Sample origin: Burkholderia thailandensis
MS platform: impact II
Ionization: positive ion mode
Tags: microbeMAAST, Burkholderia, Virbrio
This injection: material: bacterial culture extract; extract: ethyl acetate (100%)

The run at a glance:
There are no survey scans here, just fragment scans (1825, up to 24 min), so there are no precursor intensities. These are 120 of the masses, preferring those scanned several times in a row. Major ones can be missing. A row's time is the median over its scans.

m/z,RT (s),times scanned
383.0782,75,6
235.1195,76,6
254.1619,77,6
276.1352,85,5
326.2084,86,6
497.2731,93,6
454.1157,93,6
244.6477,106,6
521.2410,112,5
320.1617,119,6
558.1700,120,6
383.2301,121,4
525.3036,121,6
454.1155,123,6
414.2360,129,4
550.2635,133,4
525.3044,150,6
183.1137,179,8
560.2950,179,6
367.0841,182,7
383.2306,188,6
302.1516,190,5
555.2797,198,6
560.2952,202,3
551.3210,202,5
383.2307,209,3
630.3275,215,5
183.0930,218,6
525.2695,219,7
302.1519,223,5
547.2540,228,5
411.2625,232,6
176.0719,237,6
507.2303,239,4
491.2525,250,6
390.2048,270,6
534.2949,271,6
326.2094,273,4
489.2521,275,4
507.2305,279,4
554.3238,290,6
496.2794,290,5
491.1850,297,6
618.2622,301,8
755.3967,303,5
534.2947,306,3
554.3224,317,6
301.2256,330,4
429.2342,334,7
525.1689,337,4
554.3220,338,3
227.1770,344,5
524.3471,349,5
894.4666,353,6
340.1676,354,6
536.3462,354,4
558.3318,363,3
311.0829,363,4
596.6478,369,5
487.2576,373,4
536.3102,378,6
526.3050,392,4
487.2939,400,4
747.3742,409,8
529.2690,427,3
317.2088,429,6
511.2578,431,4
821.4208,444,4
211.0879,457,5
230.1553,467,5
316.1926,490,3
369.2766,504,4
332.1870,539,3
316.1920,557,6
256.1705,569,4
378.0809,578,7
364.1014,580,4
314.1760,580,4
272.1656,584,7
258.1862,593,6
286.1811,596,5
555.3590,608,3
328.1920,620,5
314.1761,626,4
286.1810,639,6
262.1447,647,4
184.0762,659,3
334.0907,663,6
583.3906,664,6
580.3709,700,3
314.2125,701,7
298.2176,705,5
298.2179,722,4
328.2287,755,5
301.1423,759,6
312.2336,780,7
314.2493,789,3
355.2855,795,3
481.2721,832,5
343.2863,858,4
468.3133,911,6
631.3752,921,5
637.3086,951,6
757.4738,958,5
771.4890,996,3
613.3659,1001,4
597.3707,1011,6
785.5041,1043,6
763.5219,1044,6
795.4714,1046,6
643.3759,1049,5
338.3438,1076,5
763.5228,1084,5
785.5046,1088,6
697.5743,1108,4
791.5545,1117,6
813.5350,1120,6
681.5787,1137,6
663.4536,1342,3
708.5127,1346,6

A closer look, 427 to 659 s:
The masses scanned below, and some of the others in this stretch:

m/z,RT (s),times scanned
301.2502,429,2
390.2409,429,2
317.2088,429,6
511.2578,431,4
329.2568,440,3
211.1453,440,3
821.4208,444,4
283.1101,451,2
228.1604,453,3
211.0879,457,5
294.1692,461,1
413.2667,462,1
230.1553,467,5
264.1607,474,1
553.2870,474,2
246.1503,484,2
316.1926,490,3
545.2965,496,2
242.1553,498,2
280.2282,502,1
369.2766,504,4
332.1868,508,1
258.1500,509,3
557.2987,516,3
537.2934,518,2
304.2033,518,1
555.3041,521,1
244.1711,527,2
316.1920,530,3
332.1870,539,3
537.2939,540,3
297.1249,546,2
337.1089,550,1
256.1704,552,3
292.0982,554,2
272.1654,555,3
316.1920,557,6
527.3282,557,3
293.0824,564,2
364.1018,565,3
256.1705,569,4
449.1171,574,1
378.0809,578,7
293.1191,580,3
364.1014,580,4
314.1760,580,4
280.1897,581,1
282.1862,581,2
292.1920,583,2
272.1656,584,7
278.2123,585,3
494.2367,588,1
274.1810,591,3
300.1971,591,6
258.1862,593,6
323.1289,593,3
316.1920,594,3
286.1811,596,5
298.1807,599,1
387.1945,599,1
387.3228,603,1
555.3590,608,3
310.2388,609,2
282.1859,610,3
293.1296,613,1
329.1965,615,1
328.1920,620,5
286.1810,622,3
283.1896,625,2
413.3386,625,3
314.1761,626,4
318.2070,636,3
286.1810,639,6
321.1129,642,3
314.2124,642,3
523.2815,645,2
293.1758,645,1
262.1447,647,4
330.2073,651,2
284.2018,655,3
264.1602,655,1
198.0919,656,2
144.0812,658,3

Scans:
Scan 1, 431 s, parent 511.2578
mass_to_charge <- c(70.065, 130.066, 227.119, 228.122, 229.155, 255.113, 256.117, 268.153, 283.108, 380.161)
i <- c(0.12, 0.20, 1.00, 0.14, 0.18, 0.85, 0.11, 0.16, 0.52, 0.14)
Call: Likely formula C27H34N4O6 ([M+H]+, ion C27H35N4O6+). Confidence 0.96.

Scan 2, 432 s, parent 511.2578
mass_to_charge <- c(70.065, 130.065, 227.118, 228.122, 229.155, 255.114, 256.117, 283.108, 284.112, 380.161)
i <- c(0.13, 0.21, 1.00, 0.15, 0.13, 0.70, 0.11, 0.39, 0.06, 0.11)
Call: Likely formula C27H34N4O6 ([M+H]+, ion C27H35N4O6+). Confidence 0.97.

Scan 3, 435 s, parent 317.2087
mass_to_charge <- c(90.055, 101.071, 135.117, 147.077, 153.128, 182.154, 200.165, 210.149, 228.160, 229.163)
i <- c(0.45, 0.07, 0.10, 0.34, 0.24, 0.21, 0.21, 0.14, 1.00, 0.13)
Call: Likely formula C15H28N2O5 ([M+H]+, ion C15H29N2O5+). Confidence 1.00. Class: Carboxylic acids and derivatives.
Chance of each structure for C15H28N2O5 [M+H]+:
  CCCCCCCC(O)CC(=O)NCC(=O)NC(C)C(=O)O (in silico) (21%)
  something else (79%)

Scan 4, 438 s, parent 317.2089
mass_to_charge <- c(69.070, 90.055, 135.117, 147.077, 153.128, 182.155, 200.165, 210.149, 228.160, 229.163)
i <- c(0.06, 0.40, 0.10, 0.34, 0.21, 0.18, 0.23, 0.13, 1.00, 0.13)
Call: Likely formula C15H28N2O5 ([M+H]+, ion C15H29N2O5+). Confidence 1.00. Class: Carboxylic acids and derivatives.
Chance of each structure for C15H28N2O5 [M+H]+:
  CCCCCCCC(O)CC(=O)NCC(=O)NC(C)C(=O)O (in silico) (21%)
  something else (79%)

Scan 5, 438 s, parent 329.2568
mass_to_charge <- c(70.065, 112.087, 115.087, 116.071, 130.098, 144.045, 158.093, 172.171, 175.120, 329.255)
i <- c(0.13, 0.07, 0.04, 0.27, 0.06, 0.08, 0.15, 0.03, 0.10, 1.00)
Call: Likely formula C16H32N4O3 ([M+H]+, ion C16H33N4O3+). Confidence 0.97. Class: Carboxylic acids and derivatives.

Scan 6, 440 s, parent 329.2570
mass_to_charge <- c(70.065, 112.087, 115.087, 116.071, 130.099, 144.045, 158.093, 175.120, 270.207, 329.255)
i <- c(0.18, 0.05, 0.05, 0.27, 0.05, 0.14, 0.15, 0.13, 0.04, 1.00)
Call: Likely formula C16H32N4O3 ([M+H]+, ion C16H33N4O3+). Confidence 0.98. Class: Carboxylic acids and derivatives.
Chance of each structure for C16H32N4O3 [M+H]+:
  C10:0 N-Acyl Arginine, CCCCCCCCCC(=O)NC(CCCNC(=N)N)C(=O)O (in silico) (13%)
  something else (87%)

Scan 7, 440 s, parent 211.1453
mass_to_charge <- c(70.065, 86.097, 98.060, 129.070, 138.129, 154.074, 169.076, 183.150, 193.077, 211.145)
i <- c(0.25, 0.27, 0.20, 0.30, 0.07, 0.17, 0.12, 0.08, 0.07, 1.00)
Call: [M+H]+ of C11H18N2O2: Cyclo(proline-leucine), CC(C)CC1NC(=O)C2CCCN2C1=O, or an isomer much like it. Confidence 0.96. Class: Carboxylic acids and derivatives.

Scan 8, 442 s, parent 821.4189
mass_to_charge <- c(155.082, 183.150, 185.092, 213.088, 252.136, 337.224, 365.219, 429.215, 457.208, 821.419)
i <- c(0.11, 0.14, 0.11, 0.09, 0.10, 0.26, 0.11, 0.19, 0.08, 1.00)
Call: Likely formula C41H56N8O10 ([M+H]+, ion C41H57N8O10+). Confidence 0.92. Class: Carboxylic acids and derivatives.

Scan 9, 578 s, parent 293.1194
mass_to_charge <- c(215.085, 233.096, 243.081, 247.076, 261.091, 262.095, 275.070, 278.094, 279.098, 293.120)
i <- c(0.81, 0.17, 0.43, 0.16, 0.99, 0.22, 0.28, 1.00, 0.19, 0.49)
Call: Likely formula C19H16O3 ([M+H]+, ion C19H17O3+). Confidence 1.00. Class: Benzene and substituted derivatives.

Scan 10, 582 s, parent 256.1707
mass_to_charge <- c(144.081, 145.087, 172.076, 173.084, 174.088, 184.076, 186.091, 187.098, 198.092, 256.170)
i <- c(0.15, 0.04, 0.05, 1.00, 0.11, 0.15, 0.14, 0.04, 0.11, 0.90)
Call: Level 2: 2-(2-Heptenyl)-3-methyl-4-quinolinol | C17H21NO | [M+H]+ | CCCCC=CCc1[nH]c2ccccc2c(=O)c1C. Compound class: Organoheterocyclic compounds > Quinolines and derivatives.

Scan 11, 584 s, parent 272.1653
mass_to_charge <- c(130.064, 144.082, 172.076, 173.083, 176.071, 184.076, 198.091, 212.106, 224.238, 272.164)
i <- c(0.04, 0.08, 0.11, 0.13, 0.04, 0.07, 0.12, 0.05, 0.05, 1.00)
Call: Neutral formula C17H21NO2 ([M+H]+); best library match HMHQ-N-oxide:db, SMILES CCCCC=CCc1c(C)c(O)c2ccccc2[n+]1[O-].

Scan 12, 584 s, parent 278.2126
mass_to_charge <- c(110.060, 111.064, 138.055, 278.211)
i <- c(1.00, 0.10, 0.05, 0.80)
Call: The ion is C17H28NO2+. Confidence 0.99.
Chance of each structure for C17H27NO2 [M+H]+:
  N-(4-hydroxyphenyl)undecanamide, CCCCCCCCCCC(=O)Nc1ccc(O)cc1 (15%)
  something else (85%)

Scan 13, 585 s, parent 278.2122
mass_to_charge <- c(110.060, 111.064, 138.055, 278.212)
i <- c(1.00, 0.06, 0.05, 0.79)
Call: The ion is C17H28NO2+. Confidence 0.99.
Chance of each structure for C17H27NO2 [M+H]+:
  N-(4-hydroxyphenyl)undecanamide, CCCCCCCCCCC(=O)Nc1ccc(O)cc1 (15%)
  something else (85%)

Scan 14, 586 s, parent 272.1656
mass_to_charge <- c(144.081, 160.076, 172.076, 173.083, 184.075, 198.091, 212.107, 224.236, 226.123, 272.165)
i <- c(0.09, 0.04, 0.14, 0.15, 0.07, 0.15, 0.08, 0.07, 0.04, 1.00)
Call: Tentative: HMHQ-N-oxide:db (C17H21NO2, [M+H]+), CCCCC=CCc1c(C)c(O)c2ccccc2[n+]1[O-], or a close isomer.

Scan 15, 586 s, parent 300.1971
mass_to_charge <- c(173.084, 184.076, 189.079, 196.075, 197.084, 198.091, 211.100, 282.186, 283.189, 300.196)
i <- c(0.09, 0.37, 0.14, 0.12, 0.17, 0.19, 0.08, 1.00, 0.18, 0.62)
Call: Level 4: C19H25NO2 | [M+H]+.

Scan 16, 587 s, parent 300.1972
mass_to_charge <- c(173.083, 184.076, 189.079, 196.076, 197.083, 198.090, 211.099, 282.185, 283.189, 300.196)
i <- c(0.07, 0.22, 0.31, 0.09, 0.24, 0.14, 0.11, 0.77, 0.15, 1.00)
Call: Likely formula C19H25NO2 ([M+H]+, ion C19H26NO2+). Confidence 0.98. Class: Quinolines and derivatives.
Chance of each structure for C19H25NO2 [M+H]+:
  1-hydroxy-3-methyl-2-[(E)-non-2-enyl]quinolin-4-one, CCCCCCC=CCc1c(C)c(=O)c2ccccc2n1O (49%)
  2-[(E)-1-hydroxynon-2-enyl]-3-methyl-1H-quinolin-4-one, CCCCCCC=CC(O)c1[nH]c2ccccc2c(=O)c1C (12%)
  something else (39%)

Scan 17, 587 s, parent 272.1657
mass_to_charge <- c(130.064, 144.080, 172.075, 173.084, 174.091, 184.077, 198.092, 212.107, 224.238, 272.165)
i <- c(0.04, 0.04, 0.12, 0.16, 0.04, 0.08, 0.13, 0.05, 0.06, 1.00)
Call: Level 3: C17H21NO2 | [M+H]+ | HMHQ-N-oxide:db or isomer | CCCCC=CCc1c(C)c(O)c2ccccc2[n+]1[O-]

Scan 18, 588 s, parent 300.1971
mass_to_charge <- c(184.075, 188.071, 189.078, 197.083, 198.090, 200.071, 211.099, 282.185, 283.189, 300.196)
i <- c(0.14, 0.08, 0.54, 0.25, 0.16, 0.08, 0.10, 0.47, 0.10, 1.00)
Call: Likely formula C19H25NO2 ([M+H]+, ion C19H26NO2+). Confidence 0.98. Class: Quinolines and derivatives.
Chance of each structure for C19H25NO2 [M+H]+:
  1-hydroxy-3-methyl-2-[(E)-non-2-enyl]quinolin-4-one, CCCCCCC=CCc1c(C)c(=O)c2ccccc2n1O (49%)
  2-[(E)-1-hydroxynon-2-enyl]-3-methyl-1H-quinolin-4-one, CCCCCCC=CC(O)c1[nH]c2ccccc2c(=O)c1C (12%)
  something else (39%)

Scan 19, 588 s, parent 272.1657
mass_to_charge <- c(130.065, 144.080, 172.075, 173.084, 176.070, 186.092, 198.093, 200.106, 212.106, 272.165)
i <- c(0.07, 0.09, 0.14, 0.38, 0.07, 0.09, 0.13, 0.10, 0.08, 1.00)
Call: Formula C17H21NO2, ion [M+H]+. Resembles HMHQ-N-oxide:db (CCCCC=CCc1c(C)c(O)c2ccccc2[n+]1[O-]) but not peak for peak; possibly an isomer.

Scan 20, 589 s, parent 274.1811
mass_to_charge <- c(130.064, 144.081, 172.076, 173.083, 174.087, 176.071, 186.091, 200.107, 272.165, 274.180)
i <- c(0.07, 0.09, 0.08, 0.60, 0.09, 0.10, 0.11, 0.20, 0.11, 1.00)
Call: Likely formula C17H23NO2 ([M+H]+, ion C17H24NO2+). Confidence 0.99. Class: Quinolines and derivatives.
Chance of each structure for C17H23NO2 [M+H]+:
  CCCCCCCc1c(C)c(O)c2ccccc2[n+]1[O-] (in silico) (13%)
  3-heptyl-1-hydroxy-2-methylquinolin-4-one, CCCCCCCc1c(C)n(O)c2ccccc2c1=O (7%)
  2-n-octyl-4-hydroxyquinoline N-oxide, CCCCCCCCc1cc(O)c2ccccc2[n+]1[O-] (6%)
  something else (74%)

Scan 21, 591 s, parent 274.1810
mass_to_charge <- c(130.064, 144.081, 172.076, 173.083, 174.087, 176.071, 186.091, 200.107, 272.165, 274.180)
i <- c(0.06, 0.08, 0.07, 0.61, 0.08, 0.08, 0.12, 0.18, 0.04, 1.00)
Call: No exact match. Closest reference: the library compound, CCCCCCCCCc1c(C)c(O)c2ccccc2[n+]1[O-] ([M+H]+ 302.2115), shifted by -28.0313 (-C2H4). Formula C17H23NO2, [M+H]+.

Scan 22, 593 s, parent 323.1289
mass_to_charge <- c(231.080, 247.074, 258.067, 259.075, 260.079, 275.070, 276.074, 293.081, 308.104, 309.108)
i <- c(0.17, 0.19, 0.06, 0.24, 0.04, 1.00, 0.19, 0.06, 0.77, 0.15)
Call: Level 3: related to the [M+H-H2O]+ ion of 3-hydroxy-8-methoxy-3-methyl-2,4-dihydrobenzo[a]anthracene-1,7,12-trione, COc1cccc2c1C(=O)c1ccc3c(c1C2=O)C(=O)CC(C)(O)C3, with +H4 (+4.0313 Da). Ion formula C20H19O4+. The scaffold is a hypothesis.

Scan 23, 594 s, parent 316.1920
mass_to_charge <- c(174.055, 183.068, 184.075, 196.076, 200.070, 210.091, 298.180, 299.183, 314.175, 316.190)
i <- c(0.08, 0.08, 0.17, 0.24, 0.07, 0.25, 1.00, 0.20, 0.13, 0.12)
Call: Likely formula C19H25NO3 ([M+H]+, ion C19H26NO3+). Confidence 0.85.

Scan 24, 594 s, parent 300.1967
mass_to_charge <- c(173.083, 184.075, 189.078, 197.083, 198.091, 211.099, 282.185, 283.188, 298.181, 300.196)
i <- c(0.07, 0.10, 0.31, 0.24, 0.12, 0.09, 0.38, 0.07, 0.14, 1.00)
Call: Likely formula C19H25NO2 ([M+H]+, ion C19H26NO2+). Confidence 0.98. Class: Quinolines and derivatives.
Chance of each structure for C19H25NO2 [M+H]+:
  1-hydroxy-3-methyl-2-[(E)-non-2-enyl]quinolin-4-one, CCCCCCC=CCc1c(C)c(=O)c2ccccc2n1O (49%)
  2-[(E)-1-hydroxynon-2-enyl]-3-methyl-1H-quinolin-4-one, CCCCCCC=CC(O)c1[nH]c2ccccc2c(=O)c1C (12%)
  something else (39%)

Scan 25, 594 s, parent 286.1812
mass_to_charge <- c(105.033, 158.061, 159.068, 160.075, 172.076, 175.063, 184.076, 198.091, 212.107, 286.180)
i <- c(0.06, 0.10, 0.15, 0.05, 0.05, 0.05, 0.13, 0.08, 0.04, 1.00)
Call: C18H23NO2, [M+H]+: CCCCCC=CCc1c(C)c(O)c2ccccc2[n+]1[O-] or an isomer (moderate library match).

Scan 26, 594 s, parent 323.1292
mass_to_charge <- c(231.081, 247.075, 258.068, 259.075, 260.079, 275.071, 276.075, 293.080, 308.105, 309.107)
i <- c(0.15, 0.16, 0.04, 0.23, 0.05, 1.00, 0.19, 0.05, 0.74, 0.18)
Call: Likely formula C20H18O4 ([M+H]+, ion C20H19O4+). Confidence 1.00. Class: Benzene and substituted derivatives.
Chance of each structure for C20H18O4 [M+H]+:
  4''-Deoxyterphenyllin, COc1cc(-c2ccccc2)c(OC)c(O)c1-c1ccc(O)cc1 (9%)
  2,5-dimethoxy-3,6-diphenylbenzene-1,4-diol, COc1c(O)c(-c2ccccc2)c(OC)c(O)c1-c1ccccc1 (9%)
  4,6-dimethoxy-2,5-diphenylbenzene-1,3-diol, COc1c(O)c(-c2ccccc2)c(O)c(OC)c1-c1ccccc1 (7%)
  3-(4-hydroxyphenyl)-2,5-dimethoxy-6-phenylphenol, COc1cc(-c2ccc(O)cc2)c(OC)c(O)c1-c1ccccc1 (6%)
  something else (69%)

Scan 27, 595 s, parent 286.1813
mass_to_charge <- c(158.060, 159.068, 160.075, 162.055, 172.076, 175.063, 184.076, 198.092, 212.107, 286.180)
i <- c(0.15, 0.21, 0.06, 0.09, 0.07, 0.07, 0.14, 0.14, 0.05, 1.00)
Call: C18H23NO2, [M+H]+, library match (level 2). SMILES CCCCCC=CCc1c(C)c(O)c2ccccc2[n+]1[O-]

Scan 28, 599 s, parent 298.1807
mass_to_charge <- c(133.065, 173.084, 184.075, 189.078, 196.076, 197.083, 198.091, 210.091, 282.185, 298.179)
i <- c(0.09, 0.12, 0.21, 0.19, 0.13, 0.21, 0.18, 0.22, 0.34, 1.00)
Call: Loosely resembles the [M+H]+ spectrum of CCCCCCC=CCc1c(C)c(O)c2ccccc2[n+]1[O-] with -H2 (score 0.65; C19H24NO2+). Tentative formulas, best first: C19H24NO2+, score 0.87. The first would be C19H23NO2 as [M+H]+.

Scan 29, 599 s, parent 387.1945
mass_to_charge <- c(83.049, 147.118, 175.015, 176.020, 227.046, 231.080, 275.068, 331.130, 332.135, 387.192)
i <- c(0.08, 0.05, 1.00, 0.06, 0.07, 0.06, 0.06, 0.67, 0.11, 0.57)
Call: Ion formula probably C21H27N2O5+. Confidence 0.75.

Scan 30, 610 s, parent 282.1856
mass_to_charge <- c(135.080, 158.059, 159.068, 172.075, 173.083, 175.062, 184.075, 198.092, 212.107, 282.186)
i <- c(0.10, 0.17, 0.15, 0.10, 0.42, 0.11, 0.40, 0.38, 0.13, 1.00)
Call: Tentative formulas, best first: C19H24NO+, score 0.79. The first would be C19H23NO as [M+H]+.

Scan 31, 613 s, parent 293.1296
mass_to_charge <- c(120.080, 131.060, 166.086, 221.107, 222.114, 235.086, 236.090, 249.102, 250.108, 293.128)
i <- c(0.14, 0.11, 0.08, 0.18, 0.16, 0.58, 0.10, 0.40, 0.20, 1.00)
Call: Likely formula C18H16N2O2 ([M+H]+, ion C18H17N2O2+). Confidence 0.78.

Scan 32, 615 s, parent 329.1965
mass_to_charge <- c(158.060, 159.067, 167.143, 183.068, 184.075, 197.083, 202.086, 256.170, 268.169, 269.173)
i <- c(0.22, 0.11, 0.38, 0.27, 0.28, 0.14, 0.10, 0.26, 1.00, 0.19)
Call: The ion is C20H26NO3+. The selected precursor is its M+1 isotope peak. Confidence 0.92.

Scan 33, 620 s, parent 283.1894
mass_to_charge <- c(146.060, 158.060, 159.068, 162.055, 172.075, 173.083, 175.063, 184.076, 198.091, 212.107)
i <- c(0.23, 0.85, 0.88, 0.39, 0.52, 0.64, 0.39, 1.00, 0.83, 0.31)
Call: Unassigned.

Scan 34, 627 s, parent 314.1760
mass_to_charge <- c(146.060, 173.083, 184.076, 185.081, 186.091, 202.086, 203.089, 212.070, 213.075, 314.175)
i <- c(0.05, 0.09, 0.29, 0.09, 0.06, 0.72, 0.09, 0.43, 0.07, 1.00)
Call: Tentative formulas, best first: C19H24NO3+, score 0.83.

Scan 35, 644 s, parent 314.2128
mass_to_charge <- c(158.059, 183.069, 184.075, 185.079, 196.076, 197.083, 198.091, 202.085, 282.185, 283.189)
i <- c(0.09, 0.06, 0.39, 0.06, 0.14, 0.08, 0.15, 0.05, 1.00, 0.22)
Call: Tentative formulas, best first: C20H28NO2+, score 0.87. The first would be C20H27NO2 as [M+H]+. Precursor loses CH4O to 282.185.

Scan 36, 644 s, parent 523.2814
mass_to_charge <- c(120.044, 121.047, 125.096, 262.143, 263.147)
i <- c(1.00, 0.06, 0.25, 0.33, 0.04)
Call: Ion formula probably C30H39N2O6+. Confidence 0.80. Class: Benzene and substituted derivatives.

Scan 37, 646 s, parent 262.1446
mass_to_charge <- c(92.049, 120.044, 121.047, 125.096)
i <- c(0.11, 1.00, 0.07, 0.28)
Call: Likely formula C15H19NO3 ([M+H]+, ion C15H20NO3+). Confidence 0.86. Class: Benzene and substituted derivatives.

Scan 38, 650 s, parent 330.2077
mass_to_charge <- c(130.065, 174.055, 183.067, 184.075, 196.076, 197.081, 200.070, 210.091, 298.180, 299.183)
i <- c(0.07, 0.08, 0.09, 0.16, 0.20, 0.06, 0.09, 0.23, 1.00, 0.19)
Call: Likely formula C20H27NO3 ([M+H]+, ion C20H28NO3+). Confidence 0.70.
Chance of each structure for C20H27NO3 [M+H]+:
  CCCCCCCCCc1[nH]c2ccccc2c(=O)c1C(=O)OC (in silico) (7%)
  CCCCCCCCCC(=O)c1c(C(=O)OC)[nH]c2ccccc12 (in silico) (5%)
  something else (88%)

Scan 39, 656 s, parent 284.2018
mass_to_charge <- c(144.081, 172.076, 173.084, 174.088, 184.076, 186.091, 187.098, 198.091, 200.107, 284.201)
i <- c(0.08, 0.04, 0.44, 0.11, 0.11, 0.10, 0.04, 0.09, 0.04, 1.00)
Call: [M+H]+ of C19H25NO; best candidate, uncertain: 3-methyl-2-[(E)-non-2-enyl]-1H-quinolin-4-one, CCCCCCC=CCc1[nH]c2ccccc2c(=O)c1C. Confidence 0.62. Class: Quinolines and derivatives.
Chance of each structure for C19H25NO [M+H]+:
  3-methyl-2-[(E)-non-2-enyl]-1H-quinolin-4-one, CCCCCCC=CCc1[nH]c2ccccc2c(=O)c1C (62%)
  2-methyl-3-[(Z)-non-2-enyl]-1H-quinolin-4-one, CCCCCCC=CCc1c(C)[nH]c2ccccc2c1=O (6%)
  something else (32%)

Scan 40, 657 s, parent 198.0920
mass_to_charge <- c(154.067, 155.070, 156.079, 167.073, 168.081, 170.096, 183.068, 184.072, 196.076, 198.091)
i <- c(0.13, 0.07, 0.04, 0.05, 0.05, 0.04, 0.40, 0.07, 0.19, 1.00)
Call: Likely formula C13H11NO ([M+H]+, ion C13H12NO+). Confidence 0.87.
Chance of each structure for C13H11NO [M+H]+:
  2,10-dihydro-1H-acridin-9-one, O=c1c2c([nH]c3ccccc13)C=CCC2 (10%)
  3-methyl-9H-carbazol-2-ol, Cc1cc2c(cc1O)[nH]c1ccccc12 (3%)
  something else (87%)

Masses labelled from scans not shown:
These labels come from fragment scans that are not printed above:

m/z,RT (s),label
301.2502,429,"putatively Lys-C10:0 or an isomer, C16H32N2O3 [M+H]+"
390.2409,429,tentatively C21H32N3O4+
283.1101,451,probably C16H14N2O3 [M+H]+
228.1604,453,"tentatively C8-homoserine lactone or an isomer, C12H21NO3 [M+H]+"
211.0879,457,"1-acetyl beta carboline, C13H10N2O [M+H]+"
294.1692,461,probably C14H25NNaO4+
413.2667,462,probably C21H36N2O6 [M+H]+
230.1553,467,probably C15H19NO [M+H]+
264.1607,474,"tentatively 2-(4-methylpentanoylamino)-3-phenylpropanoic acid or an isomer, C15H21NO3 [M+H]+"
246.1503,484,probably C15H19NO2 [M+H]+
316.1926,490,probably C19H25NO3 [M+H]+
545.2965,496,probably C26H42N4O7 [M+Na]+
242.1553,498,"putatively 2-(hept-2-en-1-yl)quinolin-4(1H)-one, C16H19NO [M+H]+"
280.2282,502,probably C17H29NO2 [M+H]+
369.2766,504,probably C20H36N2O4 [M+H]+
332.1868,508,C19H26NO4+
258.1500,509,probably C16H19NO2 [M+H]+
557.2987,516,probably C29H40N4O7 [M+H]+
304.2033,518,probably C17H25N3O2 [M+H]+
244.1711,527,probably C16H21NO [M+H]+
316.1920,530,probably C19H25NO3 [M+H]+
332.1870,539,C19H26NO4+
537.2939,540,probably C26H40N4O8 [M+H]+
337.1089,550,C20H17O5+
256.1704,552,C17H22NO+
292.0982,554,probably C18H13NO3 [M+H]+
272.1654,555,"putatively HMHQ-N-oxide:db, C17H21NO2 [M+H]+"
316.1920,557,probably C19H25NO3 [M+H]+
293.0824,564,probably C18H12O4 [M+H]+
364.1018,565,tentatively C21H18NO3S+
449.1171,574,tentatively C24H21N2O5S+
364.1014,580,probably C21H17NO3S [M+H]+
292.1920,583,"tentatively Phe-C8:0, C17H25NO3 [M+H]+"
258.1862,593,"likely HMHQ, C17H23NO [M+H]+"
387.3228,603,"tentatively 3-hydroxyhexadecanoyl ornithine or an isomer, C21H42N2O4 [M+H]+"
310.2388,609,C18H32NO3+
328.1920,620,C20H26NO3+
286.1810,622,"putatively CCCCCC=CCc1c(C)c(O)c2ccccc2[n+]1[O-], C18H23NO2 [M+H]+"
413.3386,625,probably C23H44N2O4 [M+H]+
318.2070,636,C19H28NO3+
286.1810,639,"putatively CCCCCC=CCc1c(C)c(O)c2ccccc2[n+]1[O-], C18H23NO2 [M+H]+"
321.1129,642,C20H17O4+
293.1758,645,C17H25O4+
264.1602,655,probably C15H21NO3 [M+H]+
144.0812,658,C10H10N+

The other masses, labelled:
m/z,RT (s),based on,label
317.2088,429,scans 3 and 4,probably C15H28N2O5 [M+H]+
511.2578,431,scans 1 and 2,probably C27H34N4O6 [M+H]+
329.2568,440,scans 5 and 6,probably C16H32N4O3 [M+H]+
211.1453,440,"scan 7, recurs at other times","Cyclo(proline-leucine) or an isomer, C11H18N2O2 [M+H]+ (perhaps background, or a peak's tail)"
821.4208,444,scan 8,probably C41H56N8O10 [M+H]+
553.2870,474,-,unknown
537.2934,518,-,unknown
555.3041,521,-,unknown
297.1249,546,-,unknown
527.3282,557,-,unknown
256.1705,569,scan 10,"putatively 2-(2-Heptenyl)-3-methyl-4-quinolinol, C17H21NO [M+H]+"
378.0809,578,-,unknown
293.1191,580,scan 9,probably C19H16O3 [M+H]+
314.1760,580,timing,probably [M+Na]+ of the molecule that gives 292.1920 (tentatively Phe-C8:0)
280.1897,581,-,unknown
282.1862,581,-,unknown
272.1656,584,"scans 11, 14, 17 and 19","putatively HMHQ-N-oxide:db, C17H21NO2 [M+H]+"
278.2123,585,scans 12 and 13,C17H28NO2+
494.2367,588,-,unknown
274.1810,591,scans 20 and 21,probably C17H23NO2 [M+H]+
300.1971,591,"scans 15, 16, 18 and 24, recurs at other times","probably C19H25NO2 [M+H]+ (perhaps background, or a peak's tail)"
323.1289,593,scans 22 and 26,probably C20H18O4 [M+H]+
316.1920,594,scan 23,probably C19H25NO3 [M+H]+
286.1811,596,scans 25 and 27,"putatively CCCCCC=CCc1c(C)c(O)c2ccccc2[n+]1[O-], C18H23NO2 [M+H]+"
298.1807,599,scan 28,unknown
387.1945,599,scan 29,tentatively C21H27N2O5+
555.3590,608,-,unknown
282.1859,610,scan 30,unknown
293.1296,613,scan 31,probably C18H16N2O2 [M+H]+
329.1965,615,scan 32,perhaps an isotope peak of C20H26NO3+
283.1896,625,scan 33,unknown
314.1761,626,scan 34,unknown
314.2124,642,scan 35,unknown
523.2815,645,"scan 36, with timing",probably [2M+H]+ of the molecule that gives 262.1447 (C15H19NO3)
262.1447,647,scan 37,probably C15H19NO3 [M+H]+
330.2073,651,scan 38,probably C20H27NO3 [M+H]+
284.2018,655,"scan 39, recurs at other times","tentatively 3-methyl-2-[(E)-non-2-enyl]-1H-quinolin-4-one, C19H25NO [M+H]+ (perhaps background, or a peak's tail)"
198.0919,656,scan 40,probably C13H11NO [M+H]+

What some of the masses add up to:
- At 583 s, 2 masses probably come from one molecule, tentatively Phe-C8:0 (C17H25NO3): 292.1920 [M+H]+ and 314.1760 [M+Na]+.
- At 647 s, 2 masses probably come from one molecule, C15H19NO3: 262.1447 [M+H]+ and 523.2815 [2M+H]+.